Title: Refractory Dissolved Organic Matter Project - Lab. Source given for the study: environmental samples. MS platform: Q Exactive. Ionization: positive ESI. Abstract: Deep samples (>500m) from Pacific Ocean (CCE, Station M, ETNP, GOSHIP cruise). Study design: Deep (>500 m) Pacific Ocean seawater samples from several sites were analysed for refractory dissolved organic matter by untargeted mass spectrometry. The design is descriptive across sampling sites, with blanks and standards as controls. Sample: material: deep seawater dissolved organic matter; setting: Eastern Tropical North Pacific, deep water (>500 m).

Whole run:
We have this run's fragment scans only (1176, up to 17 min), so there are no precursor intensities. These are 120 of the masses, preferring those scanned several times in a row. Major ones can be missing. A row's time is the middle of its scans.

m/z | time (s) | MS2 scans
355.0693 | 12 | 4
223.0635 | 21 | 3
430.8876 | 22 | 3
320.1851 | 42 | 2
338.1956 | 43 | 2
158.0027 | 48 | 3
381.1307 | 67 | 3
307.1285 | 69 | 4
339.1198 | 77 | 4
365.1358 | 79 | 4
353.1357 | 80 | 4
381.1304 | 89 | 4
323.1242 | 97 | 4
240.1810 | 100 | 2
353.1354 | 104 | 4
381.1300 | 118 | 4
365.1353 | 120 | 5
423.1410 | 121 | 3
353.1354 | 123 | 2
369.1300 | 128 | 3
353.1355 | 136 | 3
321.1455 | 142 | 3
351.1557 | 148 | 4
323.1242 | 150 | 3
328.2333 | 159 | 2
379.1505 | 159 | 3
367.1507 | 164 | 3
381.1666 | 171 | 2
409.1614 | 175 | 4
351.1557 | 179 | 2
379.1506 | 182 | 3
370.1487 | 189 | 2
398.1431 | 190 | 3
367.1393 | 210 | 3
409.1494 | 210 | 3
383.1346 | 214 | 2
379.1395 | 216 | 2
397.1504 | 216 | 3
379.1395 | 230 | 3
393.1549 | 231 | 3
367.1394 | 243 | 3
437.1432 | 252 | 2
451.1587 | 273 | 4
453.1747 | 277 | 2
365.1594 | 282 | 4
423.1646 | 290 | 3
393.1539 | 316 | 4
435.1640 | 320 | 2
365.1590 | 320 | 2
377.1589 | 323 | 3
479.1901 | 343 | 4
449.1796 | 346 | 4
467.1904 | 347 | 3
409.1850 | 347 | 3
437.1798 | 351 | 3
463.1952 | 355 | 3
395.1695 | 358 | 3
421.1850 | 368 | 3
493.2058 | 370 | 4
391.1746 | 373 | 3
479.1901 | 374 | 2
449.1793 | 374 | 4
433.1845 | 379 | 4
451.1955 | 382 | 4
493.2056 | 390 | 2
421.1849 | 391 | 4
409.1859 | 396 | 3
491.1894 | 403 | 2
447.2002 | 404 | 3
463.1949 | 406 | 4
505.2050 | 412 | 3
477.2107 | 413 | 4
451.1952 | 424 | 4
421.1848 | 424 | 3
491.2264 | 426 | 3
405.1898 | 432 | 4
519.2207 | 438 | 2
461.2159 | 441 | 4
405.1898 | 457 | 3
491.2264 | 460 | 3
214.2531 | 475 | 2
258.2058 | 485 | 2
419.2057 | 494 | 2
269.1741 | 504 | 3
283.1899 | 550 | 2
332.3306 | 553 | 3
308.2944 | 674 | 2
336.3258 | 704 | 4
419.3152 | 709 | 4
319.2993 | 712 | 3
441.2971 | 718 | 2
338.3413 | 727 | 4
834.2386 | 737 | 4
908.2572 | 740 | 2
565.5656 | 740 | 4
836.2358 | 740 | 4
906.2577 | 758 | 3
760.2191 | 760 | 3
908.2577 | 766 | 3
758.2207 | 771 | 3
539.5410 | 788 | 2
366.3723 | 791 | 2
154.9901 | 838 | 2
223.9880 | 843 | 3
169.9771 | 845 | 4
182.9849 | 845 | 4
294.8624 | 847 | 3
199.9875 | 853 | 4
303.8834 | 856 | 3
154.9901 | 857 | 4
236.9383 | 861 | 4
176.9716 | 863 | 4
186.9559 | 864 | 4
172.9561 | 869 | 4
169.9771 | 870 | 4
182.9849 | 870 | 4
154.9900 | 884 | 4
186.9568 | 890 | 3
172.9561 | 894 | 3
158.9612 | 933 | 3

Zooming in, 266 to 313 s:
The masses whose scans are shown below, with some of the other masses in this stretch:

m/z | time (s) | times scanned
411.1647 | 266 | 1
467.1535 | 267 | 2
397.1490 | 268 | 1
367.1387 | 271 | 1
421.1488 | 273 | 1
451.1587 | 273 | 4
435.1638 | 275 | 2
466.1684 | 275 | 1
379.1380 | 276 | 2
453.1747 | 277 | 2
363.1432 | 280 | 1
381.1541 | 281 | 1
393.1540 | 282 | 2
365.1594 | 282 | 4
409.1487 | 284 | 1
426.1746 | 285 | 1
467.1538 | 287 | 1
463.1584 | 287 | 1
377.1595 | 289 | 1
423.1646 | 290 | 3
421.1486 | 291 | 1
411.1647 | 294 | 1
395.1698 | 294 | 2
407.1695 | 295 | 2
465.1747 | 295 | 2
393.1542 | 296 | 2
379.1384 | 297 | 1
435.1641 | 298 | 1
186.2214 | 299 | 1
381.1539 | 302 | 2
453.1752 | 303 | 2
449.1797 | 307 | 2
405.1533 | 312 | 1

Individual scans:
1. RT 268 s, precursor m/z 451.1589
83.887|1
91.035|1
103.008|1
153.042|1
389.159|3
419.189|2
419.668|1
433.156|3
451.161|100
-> Composition C22H27O10+; not identified further. This scan alone may not settle the call.

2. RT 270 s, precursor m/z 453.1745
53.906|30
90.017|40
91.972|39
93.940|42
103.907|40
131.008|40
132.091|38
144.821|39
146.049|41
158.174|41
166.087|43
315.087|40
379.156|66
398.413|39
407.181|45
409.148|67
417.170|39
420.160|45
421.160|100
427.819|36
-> Tentative composition C22H29O10+. Another ion of the same compound would help confirm this.

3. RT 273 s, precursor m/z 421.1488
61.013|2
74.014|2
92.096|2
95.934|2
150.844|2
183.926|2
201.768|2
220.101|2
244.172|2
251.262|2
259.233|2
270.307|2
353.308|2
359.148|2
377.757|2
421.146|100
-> Tentative composition C21H25O9+. This scan alone may not settle the call.

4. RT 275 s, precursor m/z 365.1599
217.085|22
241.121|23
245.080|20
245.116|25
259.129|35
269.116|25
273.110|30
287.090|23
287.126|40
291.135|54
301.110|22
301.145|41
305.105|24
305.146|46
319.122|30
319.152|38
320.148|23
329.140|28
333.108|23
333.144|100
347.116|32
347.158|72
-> Reads as metal adduct ion. (p = 0.70)

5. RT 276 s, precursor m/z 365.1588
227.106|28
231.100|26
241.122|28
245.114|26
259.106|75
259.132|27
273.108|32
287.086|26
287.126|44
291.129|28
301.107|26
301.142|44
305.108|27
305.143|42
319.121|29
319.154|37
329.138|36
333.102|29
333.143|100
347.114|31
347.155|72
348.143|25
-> Likely formula C19H24O7 ([M+H]+, ion C19H25O7+).

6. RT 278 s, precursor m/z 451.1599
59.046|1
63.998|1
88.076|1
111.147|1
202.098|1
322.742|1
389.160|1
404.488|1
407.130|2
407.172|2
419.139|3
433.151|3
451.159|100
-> Composition C22H27O10+; not identified further. This scan alone may not settle the call.

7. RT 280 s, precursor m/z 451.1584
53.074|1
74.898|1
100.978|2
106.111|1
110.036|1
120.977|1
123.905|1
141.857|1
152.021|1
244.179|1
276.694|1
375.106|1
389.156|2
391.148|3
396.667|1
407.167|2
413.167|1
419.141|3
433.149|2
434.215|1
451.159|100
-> Composition C22H27O10+; not identified further. This scan alone may not settle the call.

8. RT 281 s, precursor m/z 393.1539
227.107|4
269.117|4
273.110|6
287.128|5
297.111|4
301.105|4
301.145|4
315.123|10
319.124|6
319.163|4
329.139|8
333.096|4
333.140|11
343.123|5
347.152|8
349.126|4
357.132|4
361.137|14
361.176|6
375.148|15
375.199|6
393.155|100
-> Composition C20H25O8+; not identified further. This scan alone may not settle the call.

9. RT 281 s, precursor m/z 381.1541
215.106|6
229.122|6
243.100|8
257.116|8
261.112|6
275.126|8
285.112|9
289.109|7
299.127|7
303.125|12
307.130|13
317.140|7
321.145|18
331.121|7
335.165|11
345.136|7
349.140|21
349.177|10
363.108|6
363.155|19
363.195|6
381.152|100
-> Tentative composition C19H25O8+. This scan alone may not settle the call.

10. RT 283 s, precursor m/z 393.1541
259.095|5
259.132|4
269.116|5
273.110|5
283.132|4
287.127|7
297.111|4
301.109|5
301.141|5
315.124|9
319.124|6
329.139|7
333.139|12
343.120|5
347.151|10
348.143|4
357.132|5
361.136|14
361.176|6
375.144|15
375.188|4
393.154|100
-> Likely formula C20H24O8 ([M+H]+, ion C20H25O8+).

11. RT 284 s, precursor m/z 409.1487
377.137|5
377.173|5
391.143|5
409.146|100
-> Composition C20H25O9+; not identified further. This scan alone may not settle the call.

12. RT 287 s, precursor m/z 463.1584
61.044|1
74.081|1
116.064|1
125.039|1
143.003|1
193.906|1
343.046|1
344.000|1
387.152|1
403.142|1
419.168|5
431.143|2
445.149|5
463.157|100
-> Ranked ion formulas (unconfirmed): C22H22F3N4O4+ 0.14. Mass differences fit H2O to 445.149, CO2 to 419.168.

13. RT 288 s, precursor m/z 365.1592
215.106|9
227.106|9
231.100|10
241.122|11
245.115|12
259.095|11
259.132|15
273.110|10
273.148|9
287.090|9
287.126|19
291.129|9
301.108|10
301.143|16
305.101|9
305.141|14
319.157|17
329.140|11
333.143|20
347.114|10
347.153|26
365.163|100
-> Mass differences fit CH2O2 + H2O to 301.143.

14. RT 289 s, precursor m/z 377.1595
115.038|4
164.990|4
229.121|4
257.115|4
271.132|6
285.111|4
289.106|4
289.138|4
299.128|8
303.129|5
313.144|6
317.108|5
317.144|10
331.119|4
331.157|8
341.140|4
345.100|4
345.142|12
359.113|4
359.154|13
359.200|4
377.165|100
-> Mass differences fit CH2O2 + H2O to 313.144. Fragments with one fitting formula: 115.038 C5H7O3+.

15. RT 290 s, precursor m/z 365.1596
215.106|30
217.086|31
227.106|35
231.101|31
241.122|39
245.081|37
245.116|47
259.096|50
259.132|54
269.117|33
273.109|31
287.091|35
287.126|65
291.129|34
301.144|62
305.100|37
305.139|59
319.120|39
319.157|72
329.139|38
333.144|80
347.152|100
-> Mass differences fit C2H4O2 to 305.139, CH2O2 + H2O to 301.144.

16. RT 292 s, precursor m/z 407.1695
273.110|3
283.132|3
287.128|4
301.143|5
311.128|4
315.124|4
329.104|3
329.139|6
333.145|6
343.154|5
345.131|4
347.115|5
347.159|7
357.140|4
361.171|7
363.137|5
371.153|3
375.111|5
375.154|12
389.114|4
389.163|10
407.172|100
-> Mass differences fit CH2O2 + H2O to 343.154.

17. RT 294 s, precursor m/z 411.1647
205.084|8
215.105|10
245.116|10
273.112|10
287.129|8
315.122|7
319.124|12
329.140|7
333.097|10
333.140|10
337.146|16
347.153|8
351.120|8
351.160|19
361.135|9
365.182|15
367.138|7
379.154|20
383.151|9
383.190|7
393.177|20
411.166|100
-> Tentative composition C20H27O9+. This scan alone may not settle the call.

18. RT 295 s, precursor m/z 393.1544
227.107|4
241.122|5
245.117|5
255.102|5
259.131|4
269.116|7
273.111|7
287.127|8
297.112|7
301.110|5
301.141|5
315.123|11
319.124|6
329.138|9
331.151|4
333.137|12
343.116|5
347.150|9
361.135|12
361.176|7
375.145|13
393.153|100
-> Likely formula C20H24O8 ([M+H]+, ion C20H25O8+). (p = 0.86).
Annotated peaks: 227.107 = C15H15O2+ loss of C5H10O6 | 241.122 = C16H17O2+ loss of C4H8O6 | 245.117 = C15H17O3+ loss of C5H8O5 | 269.116 = C17H17O3+ loss of C3H8O5 | 273.111 = C16H17O4+ loss of C4H8O4 | 287.127 = C17H19O4+ loss of C3H6O4 | 297.112 = C18H17O4+ | 301.141 = C18H21O4+ loss of C2H4O4 | 329.138 = C19H21O5+ loss of CH2O2 + H2O | 343.116 = C19H19O6+ | 393.153 = C20H25O8+ (precursor)

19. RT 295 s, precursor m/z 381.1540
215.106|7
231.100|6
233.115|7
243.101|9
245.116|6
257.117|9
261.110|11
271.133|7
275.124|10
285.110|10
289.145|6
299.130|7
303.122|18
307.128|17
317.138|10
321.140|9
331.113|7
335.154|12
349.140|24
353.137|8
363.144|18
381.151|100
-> Likely formula C19H24O8 ([M+H]+, ion C19H25O8+).

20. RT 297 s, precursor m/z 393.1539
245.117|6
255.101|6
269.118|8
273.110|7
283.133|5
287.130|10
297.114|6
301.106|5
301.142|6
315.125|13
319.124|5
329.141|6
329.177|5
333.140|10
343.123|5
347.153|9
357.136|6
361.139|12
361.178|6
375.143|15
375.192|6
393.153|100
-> Composition C20H25O8+; not identified further. This scan alone may not settle the call.

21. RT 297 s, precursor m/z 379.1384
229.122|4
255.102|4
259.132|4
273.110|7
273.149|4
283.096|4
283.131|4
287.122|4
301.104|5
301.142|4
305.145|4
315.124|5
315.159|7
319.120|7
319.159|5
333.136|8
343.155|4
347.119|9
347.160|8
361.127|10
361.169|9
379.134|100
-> Mass differences fit H2O to 361.127.

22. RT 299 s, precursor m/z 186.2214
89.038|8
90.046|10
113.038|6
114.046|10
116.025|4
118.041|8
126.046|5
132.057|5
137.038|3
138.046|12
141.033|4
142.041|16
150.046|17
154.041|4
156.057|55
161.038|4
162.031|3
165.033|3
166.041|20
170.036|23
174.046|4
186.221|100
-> Tentative composition C12H28N+. The call may need more than this one scan.

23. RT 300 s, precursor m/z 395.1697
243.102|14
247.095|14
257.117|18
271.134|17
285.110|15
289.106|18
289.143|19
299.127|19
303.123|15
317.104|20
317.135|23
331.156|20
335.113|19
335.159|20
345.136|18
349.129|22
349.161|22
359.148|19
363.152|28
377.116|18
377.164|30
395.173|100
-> Likely formula C20H26O8 ([M+H]+, ion C20H27O8+).

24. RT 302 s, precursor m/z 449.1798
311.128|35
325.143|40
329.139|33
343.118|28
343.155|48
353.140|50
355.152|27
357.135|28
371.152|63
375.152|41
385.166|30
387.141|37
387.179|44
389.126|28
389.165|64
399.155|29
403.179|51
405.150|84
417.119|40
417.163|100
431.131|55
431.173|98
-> Likely formula C23H28O9 ([M+H]+, ion C23H29O9+).

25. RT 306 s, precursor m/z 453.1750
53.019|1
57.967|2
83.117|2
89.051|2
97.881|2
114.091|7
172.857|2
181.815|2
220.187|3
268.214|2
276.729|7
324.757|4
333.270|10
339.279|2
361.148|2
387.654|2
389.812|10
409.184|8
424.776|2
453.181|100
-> Mass differences fit CO2 to 409.184. Fragments with one fitting formula: 114.091 C6H12NO+.

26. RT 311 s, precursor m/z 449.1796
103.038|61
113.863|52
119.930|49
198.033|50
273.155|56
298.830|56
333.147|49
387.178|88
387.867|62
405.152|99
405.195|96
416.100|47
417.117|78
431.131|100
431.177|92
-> Tentative composition C23H29O9+. This scan alone may not settle the call.

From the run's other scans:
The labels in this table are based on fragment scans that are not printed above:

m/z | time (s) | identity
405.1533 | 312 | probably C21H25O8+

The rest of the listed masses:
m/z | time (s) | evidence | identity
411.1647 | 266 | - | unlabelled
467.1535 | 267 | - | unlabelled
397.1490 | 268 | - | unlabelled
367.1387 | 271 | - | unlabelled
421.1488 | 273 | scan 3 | tentatively C21H25O9+
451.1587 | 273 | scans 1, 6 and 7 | probably C22H27O10+
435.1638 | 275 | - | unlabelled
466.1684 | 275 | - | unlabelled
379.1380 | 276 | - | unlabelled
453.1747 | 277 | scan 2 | tentatively C22H29O10+
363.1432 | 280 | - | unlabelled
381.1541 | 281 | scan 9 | tentatively C19H25O8+
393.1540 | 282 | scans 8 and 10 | probably C20H24O8 [M+H]+
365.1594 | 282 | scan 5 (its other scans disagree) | probably C19H24O7 [M+H]+
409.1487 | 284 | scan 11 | probably C20H25O9+
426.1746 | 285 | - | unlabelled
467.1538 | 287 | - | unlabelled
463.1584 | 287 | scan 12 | unlabelled
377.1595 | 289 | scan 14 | unlabelled
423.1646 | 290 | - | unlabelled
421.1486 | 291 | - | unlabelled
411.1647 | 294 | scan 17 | tentatively C20H27O9+
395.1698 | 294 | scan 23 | probably C20H26O8 [M+H]+
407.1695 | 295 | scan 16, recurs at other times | unlabelled (perhaps background, or a peak's tail)
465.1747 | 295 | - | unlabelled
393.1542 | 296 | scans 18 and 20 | probably C20H24O8 [M+H]+
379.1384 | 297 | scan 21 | unlabelled
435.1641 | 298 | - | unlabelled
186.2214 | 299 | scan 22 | tentatively C12H28N+
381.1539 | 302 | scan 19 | probably C19H24O8 [M+H]+
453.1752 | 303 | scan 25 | unlabelled
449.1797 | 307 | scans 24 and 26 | probably C23H28O9 [M+H]+